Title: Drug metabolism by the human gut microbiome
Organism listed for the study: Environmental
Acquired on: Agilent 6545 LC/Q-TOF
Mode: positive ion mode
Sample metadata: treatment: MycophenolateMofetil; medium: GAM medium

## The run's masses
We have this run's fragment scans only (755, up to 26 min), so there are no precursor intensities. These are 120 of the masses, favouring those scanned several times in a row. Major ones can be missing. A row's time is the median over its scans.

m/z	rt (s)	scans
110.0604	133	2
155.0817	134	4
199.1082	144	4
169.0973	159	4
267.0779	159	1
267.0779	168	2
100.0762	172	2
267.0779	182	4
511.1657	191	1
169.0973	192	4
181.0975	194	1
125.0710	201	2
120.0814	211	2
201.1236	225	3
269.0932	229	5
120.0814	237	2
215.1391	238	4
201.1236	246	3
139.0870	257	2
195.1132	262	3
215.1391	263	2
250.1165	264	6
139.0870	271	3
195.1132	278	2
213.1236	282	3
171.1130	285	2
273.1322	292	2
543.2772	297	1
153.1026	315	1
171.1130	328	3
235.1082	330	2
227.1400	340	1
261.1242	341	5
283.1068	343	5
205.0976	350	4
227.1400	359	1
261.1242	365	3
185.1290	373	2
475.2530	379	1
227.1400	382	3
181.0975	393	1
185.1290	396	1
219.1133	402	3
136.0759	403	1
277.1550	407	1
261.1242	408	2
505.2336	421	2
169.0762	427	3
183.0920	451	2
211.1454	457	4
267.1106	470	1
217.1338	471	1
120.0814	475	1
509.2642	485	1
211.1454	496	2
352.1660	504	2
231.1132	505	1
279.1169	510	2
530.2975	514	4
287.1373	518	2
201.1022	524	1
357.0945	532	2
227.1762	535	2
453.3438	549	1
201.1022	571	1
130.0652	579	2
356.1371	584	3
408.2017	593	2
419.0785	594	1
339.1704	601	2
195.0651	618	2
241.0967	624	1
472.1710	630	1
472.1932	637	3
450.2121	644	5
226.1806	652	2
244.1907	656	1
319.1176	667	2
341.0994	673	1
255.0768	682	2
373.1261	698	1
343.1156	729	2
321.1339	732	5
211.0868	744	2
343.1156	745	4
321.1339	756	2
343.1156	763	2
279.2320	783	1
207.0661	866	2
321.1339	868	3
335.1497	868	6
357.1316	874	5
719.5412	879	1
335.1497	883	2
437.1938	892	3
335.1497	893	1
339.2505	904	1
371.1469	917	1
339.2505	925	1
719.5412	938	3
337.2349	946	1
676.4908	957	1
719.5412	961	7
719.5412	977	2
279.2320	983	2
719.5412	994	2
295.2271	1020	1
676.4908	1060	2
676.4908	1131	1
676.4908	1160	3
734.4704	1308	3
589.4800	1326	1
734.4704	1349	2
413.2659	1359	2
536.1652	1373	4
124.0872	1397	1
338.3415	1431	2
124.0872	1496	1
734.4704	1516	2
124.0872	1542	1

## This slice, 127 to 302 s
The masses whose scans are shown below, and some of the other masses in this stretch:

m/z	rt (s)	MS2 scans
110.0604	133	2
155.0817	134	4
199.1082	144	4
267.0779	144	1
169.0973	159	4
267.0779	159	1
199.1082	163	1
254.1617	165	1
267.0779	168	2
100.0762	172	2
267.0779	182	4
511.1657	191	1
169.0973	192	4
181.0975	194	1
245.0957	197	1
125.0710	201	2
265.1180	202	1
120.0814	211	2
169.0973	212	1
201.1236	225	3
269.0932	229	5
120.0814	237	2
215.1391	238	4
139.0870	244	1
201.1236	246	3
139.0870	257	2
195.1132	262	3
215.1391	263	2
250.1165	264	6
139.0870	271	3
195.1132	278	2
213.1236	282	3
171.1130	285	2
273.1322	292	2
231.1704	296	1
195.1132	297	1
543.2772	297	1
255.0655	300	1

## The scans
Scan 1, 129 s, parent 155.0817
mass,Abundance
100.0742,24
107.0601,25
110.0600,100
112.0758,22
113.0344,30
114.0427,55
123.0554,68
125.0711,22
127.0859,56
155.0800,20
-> C7H11N2O2+; most likely C7H10N2O2 as [M+H]+. No structure assigned.
Candidates for C7H10N2O2 [M+H]+, with the chance of each: 5-methyl-5-prop-2-enylimidazolidine-2,4-dione, C=CCC1(C)NC(=O)NC1=O 24%; 3-prop-2-enylpiperazine-2,5-dione, C=CCC1NC(=O)CNC1=O 22%; none of these 54%
Peak assignments: 107.0601: C6H7N2+ loss of CH4O2; 110.0600: C6H8NO+ loss of CH3NO; 112.0758: C6H10NO+ loss of HNCO; 113.0344: C4H5N2O2+ loss of C3H6; 123.0554: C6H7N2O+ loss of CH4O; 125.0711: C6H9N2O+ loss of CH2O; 127.0859: C6H11N2O+ loss of CO; 155.0800: C7H11N2O2+ (precursor)

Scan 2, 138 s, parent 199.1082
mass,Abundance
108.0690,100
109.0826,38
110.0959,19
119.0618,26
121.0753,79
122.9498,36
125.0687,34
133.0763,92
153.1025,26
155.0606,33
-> Mass differences fit CH2O2 to 153.1025. Fragments with one fitting formula: 153.1025 C8H13N2O+, 133.0763 C8H9N2+. No formula scored well. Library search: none.

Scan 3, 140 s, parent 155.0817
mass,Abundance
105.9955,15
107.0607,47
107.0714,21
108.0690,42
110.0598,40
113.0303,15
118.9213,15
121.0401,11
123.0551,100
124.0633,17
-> Tentatively 5-(methoxymethyl)-2-methyl-1-oxidopyrazin-1-ium, COCc1c[n+]([O-])c(C)cn1 (C7H10N2O2, [M+H]+).
Candidates for C7H10N2O2 [M+H]+, with the chance of each: 5-(methoxymethyl)-2-methyl-1-oxidopyrazin-1-ium, COCc1c[n+]([O-])c(C)cn1 53%; none of these 47%
Peak assignments: 107.0607: C6H7N2+ loss of CH4O2; 108.0690: C6H8N2+•; 110.0598: C6H8NO+ loss of CH3NO; 121.0401: C6H5N2O+; 123.0551: C6H7N2O+ loss of CH4O; 124.0633: C6H8N2O+•

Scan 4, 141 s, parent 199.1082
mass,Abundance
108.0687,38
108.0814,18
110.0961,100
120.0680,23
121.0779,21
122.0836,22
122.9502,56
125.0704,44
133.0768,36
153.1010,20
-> Ion formula probably C9H15N2O3+.
Peak assignments: 108.0687: C6H8N2+•; 108.0814: C7H10N+ loss of C2H5NO3; 110.0961: C7H12N+ loss of C2H3NO3; 120.0680: C7H8N2+•; 122.0836: C7H10N2+•; 125.0704: C6H9N2O+ loss of C3H6O2; 133.0768: C8H9N2+

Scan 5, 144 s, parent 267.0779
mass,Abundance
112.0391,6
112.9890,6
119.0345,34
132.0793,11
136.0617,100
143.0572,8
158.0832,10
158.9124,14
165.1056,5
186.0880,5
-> Fragments with one fitting formula: 136.0617 C5H6N5+, 112.0391 C5H6NO2+. Often a marker: 136.0617 (protonated adenine); isomers are possible. No formula scored well. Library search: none.

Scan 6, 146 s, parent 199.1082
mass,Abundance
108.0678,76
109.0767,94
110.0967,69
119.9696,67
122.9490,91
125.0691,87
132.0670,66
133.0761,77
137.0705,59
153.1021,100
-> Ion formula probably C9H15N2O3+.
Peak assignments: 108.0678: C6H8N2+•; 109.0767: C6H9N2+ loss of C3H6O3; 110.0967: C7H12N+ loss of C2H3NO3; 133.0761: C8H9N2+; 137.0705: C7H9N2O+ loss of C2H6O2; 153.1021: C8H13N2O+ loss of CH2O2

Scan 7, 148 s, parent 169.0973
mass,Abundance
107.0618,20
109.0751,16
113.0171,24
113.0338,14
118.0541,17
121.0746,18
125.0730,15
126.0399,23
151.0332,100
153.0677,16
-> C8H13N2O2+; most likely C8H12N2O2 as [M+H]+. No structure assigned. Much of the strong signal is not assigned to this ion.

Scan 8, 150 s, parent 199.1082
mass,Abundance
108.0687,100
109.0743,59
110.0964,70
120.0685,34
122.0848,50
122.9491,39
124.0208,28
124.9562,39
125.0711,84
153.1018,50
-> Ion formula probably C9H15N2O3+.
Peak assignments: 108.0687: C6H8N2+•; 110.0964: C7H12N+ loss of C2H3NO3; 120.0685: C7H8N2+•; 122.0848: C7H10N2+•; 125.0711: C6H9N2O+ loss of C3H6O2; 153.1018: C8H13N2O+ loss of CH2O2

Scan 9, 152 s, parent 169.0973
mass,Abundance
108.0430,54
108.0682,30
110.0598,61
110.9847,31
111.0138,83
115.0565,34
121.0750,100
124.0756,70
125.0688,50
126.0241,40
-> C8H13N2O2+; most likely C8H12N2O2 as [M+H]+. No structure assigned.

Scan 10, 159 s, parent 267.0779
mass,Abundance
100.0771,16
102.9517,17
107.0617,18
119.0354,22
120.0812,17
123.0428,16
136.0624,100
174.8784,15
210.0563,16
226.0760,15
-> No formula scored well. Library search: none.

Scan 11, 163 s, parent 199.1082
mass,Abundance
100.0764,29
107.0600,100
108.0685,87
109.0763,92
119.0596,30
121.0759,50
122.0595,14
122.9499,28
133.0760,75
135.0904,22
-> C9H15N2O3+; most likely C9H14N2O3 as [M+H]+. No structure assigned. Likely class: Diazines.
Candidates for C9H14N2O3 [M+H]+, with the chance of each: 2-Methyl-3-(2',3',4'-trihydroxybutyl)pyrazine, Cc1nccnc1CC(O)C(O)CO 45%; none of these 55%
Peak assignments: 100.0764: C5H10NO+ loss of C4H5NO2; 107.0600: C6H7N2+ loss of C3H8O3; 108.0685: C6H8N2+•; 109.0763: C6H9N2+ loss of C3H6O3; 119.0596: C7H7N2+; 121.0759: C7H9N2+ loss of C2H6O3; 122.0595: C7H8NO+ loss of C2H7NO2; 133.0760: C8H9N2+

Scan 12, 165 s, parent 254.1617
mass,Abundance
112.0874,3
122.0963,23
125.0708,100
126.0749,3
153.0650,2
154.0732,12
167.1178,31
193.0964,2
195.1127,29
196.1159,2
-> Fragments with one fitting formula: 167.1178 C9H15N2O+, 125.0708 C6H9N2O+, 122.0963 C8H12N+. Tentative formulas, best first: C11H20N5O2+ 0.40. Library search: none.

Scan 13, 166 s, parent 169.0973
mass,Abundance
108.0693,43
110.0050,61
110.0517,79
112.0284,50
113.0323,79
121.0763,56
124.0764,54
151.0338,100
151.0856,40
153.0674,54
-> C8H13N2O2+; most likely C8H12N2O2 as [M+H]+. No structure assigned. Much of the strong signal is not assigned to this ion.

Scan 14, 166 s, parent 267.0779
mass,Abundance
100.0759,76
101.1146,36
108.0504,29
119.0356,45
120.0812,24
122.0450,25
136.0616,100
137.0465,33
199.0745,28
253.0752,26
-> Fragments with one fitting formula: 136.0616 C5H6N5+, 119.0356 C5H3N4+, 100.0759 C5H10NO+. Often a marker: 136.0616 (protonated adenine); isomers are possible. No formula scored well. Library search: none.

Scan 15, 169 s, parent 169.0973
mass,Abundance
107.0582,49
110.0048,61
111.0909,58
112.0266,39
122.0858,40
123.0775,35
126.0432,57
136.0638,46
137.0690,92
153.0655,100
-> C8H13N2O2+; most likely C8H12N2O2 as [M+H]+. No structure assigned.

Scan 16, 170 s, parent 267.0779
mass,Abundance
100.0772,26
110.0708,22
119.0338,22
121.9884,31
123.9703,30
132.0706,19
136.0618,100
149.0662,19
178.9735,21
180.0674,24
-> Fragments with one fitting formula: 136.0618 C5H6N5+. Often a marker: 136.0618 (protonated adenine); isomers are possible. No formula scored well. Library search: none.

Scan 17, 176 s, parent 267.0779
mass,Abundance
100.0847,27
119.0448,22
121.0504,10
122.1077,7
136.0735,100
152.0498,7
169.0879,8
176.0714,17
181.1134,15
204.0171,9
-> Fragments with one fitting formula: 152.0498 C11H6N+. No formula scored well. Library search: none.

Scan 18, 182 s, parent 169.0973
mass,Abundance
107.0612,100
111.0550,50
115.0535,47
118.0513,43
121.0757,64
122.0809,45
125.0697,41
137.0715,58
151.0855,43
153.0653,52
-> C8H13N2O2+; most likely C8H12N2O2 as [M+H]+. No structure assigned.
Peak assignments: 107.0612: C6H7N2+ loss of C2H6O2; 111.0550: C5H7N2O+ loss of C3H6O; 121.0757: C7H9N2+ loss of CH4O2; 137.0715: C7H9N2O+ loss of CH4O; 153.0653: C7H9N2O2+ loss of CH4

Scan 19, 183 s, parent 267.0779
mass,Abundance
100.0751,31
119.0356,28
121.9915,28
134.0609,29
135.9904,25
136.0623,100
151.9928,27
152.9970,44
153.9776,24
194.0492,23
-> Fragments with one fitting formula: 136.0623 C5H6N5+, 119.0356 C5H3N4+. Often a marker: 136.0623 (protonated adenine); isomers are possible. No formula scored well. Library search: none.

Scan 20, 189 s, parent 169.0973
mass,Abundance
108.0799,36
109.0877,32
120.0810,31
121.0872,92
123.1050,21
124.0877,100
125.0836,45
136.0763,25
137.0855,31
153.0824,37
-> C8H13N2O2+; most likely C8H12N2O2 as [M+H]+. No structure assigned.

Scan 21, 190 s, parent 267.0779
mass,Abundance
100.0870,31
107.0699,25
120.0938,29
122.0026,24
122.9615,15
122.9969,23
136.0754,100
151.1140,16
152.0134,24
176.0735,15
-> Fragments with one fitting formula: 136.0754 C8H10NO+, 100.0870 C4H10N3+. Often a marker: 136.0754 (tyrosine immonium); isomers are possible. No formula scored well. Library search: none.

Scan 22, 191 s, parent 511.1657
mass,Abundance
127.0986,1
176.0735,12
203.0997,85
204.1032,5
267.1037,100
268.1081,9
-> Ion formula probably C20H32N4NaO6S2+. This scan alone may not settle the call.
Peak assignments: 176.0735: C7H14NO2S+; 203.0997: C6H16N2NaO4+

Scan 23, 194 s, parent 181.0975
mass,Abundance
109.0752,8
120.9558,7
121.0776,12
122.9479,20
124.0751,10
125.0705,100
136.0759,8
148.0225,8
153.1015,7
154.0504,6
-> Ion formula probably C9H13N2O2+.
Peak assignments: 109.0752: C6H9N2+ loss of C3H4O2; 124.0751: C7H10NO+ loss of C2H3NO; 125.0705: C6H9N2O+ loss of C3H4O; 136.0759: C8H10NO+ loss of CH3NO; 153.1015: C8H13N2O+ loss of CO

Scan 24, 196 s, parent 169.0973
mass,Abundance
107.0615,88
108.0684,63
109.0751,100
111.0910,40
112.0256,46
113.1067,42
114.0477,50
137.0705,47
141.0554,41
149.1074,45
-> C8H13N2O2+; most likely C8H12N2O2 as [M+H]+. No structure assigned.
Peak assignments: 108.0684: C6H8N2+•; 109.0751: C6H9N2+ loss of C2H4O2; 111.0910: C6H11N2+ loss of C2H2O2; 113.1067: C6H13N2+ loss of C2O2; 137.0705: C7H9N2O+ loss of CH4O

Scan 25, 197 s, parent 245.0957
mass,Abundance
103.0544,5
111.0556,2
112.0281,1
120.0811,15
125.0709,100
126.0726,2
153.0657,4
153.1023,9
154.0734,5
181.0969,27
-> C10H17N2O3S+; most likely C10H16N2O3S as [M+H]+. No structure assigned.
Candidates for C10H16N2O3S [M+H]+, with the chance of each: Cyclo(L-Pro-OMet), C[S+]([O-])CCC1NC(=O)C2CCCN2C1=O 27%; none of these 73%
Peak assignments: 103.0544: C8H7+; 120.0811: C8H10N+ loss of C2H7NO3S; 125.0709: C6H9N2O+ loss of C4H8O2S; 153.1023: C8H13N2O+ loss of C2H4O2S; 181.0969: C9H13N2O2+ loss of CH4OS

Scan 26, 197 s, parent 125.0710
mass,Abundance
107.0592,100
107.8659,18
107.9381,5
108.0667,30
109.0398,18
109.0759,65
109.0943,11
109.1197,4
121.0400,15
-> C6H9N2O+; most likely C6H8N2O as [M+H]+. No structure assigned.

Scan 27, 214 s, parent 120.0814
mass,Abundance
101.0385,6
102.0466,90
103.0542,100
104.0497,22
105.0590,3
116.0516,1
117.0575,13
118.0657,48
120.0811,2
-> The ion is C8H10N+.
Peak assignments: 102.0466: C8H6+•; 103.0542: C8H7+ loss of NH3; 120.0811: C8H10N+ (precursor)

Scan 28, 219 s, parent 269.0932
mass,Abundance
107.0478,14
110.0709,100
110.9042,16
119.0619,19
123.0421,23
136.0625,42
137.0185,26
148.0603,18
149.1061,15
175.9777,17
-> Fragments with one fitting formula: 148.0603 C5H10NO4+. No formula scored well. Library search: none.

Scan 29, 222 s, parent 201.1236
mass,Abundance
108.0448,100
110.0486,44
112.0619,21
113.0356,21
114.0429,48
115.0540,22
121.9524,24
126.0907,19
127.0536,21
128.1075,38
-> Ion formula probably C9H17N2O3+. This scan alone may not settle the call.
Peak assignments: 108.0448: C6H6NO+; 126.0907: C7H12NO+ loss of C2H5NO2; 128.1075: C7H14NO+ loss of C2H3NO2

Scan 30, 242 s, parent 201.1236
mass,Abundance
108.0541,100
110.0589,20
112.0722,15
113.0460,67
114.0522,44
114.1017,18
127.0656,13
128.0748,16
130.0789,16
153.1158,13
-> Ion formula probably C9H17N2O3+. This scan alone may not settle the call.

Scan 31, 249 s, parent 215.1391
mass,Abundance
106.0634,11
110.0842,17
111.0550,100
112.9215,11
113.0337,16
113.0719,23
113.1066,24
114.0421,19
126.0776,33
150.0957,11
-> C10H19N2O3+; most likely C10H18N2O3 as [M+H]+. No structure assigned. This scan alone may not settle the call.
Peak assignments: 111.0550: C5H7N2O+ loss of C5H12O2; 113.0337: C4H5N2O2+ loss of C6H14O; 113.0719: C5H9N2O+ loss of C5H10O2; 113.1066: C6H13N2+ loss of C4H6O3

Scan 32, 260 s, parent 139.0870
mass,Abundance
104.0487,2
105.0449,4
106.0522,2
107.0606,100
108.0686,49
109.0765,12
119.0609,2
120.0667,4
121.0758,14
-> The ion is C7H11N2O+.
Peak assignments: 105.0449: C6H5N2+; 107.0606: C6H7N2+ loss of CH4O; 108.0686: C6H8N2+•; 109.0765: C6H9N2+ loss of CH2O; 121.0758: C7H9N2+ loss of H2O

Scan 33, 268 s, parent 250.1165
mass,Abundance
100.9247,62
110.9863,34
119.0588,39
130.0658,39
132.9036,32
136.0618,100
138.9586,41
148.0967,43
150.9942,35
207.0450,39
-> Fragments with one fitting formula: 148.0967 C6H14NO3+. No formula scored well. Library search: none.

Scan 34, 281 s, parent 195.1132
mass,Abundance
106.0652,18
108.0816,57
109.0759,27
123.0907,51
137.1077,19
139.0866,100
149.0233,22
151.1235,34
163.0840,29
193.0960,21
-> C10H15N2O2+; most likely C10H14N2O2 as [M+H]+. No structure assigned.
Peak assignments: 106.0652: C7H8N+ loss of C3H7NO2; 108.0816: C7H10N+ loss of C3H5NO2; 109.0759: C6H9N2+ loss of C4H6O2; 137.1077: C8H13N2+ loss of C2H2O2; 139.0866: C7H11N2O+ loss of C3H4O; 151.1235: C9H15N2+ loss of CO2

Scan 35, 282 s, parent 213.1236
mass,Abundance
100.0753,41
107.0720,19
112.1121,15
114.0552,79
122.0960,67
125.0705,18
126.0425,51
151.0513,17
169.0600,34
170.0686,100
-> C10H17N2O3+; most likely C10H16N2O3 as [M+H]+. No structure assigned. Likely class: Carboxylic acids and derivatives.
Peak assignments: 100.0753: C5H10NO+ loss of C5H7NO2; 112.1121: C7H14N+ loss of C3H3NO3; 114.0552: C5H8NO2+ loss of C5H9NO; 122.0960: C8H12N+ loss of C2H5NO3; 125.0705: C6H9N2O+ loss of C4H8O2; 126.0425: C5H6N2O2+•; 169.0600: C7H9N2O3+ loss of C3H8; 170.0686: C7H10N2O3+•

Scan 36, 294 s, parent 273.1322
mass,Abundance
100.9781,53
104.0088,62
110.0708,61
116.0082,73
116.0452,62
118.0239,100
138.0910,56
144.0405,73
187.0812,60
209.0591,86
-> Fragments with one fitting formula: 138.0910 C8H12NO+, 110.0708 C5H8N3+. Often a marker: 110.0708 (histidine immonium); isomers are possible. No formula scored well. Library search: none.

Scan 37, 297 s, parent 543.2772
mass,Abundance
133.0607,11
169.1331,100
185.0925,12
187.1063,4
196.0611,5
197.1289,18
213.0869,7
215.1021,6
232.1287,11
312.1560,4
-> C23H39N6O9+; most likely C23H38N6O9 as [M+H]+. No structure assigned. Likely class: Polypeptides.
Candidates for C23H38N6O9 [M+H]+, with the chance of each: CC(C)C(N)C(=O)NC(CC(=O)O)C(=O)N1CCCC1C(=O)NC(C(=O)NC(CC(N)=O)C(=O)O)C(C)C (in silico) 10%; none of these 90%
Peak assignments: 133.0607: C4H9N2O3+; 169.1331: C9H17N2O+; 185.0925: C8H13N2O3+; 197.1289: C10H17N2O2+; 213.0869: C9H13N2O4+; 215.1021: C9H15N2O4+; 232.1287: C9H18N3O4+; 312.1560: C14H22N3O5+

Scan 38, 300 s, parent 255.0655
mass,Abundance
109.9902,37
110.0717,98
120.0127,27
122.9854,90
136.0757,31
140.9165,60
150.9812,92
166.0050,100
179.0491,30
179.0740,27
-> Fragments with one fitting formula: 136.0757 C8H10NO+, 110.0717 C5H8N3+. Often a marker: 136.0757 (tyrosine immonium), 110.0717 (histidine immonium); isomers are possible. No formula scored well. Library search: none.

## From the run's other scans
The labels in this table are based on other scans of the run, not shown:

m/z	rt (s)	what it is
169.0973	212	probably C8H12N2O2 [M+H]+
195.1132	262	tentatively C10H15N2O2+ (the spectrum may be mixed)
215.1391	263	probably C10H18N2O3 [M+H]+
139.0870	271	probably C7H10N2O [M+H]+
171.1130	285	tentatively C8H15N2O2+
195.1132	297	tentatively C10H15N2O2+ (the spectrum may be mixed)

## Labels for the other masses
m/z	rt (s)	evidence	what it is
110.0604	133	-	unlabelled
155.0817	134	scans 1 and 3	tentatively 5-(methoxymethyl)-2-methyl-1-oxidopyrazin-1-ium, C7H10N2O2 [M+H]+
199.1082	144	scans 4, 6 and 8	tentatively C9H15N2O3+
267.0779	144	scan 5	unlabelled
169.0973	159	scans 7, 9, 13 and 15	probably C8H12N2O2 [M+H]+ (the spectrum may be mixed)
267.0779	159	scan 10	unlabelled
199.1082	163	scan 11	probably C9H14N2O3 [M+H]+
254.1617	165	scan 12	unlabelled
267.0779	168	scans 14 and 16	unlabelled
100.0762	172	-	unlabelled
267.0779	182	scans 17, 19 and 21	unlabelled
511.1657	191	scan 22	tentatively C20H32N4NaO6S2+
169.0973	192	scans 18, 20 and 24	probably C8H12N2O2 [M+H]+
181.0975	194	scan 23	tentatively C9H13N2O2+
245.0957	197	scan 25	probably C10H16N2O3S [M+H]+
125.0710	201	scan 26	probably C6H8N2O [M+H]+
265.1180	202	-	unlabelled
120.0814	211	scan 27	C8H10N+
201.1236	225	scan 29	tentatively C9H17N2O3+
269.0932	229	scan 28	unlabelled
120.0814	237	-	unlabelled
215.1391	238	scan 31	probably C10H18N2O3 [M+H]+
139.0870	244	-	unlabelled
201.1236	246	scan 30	tentatively C9H17N2O3+
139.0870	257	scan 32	C7H11N2O+
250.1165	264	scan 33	unlabelled
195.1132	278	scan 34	probably C10H14N2O2 [M+H]+
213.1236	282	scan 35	probably C10H16N2O3 [M+H]+
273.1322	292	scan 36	unlabelled
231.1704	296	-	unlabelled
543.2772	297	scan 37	probably C23H38N6O9 [M+H]+
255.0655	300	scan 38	unlabelled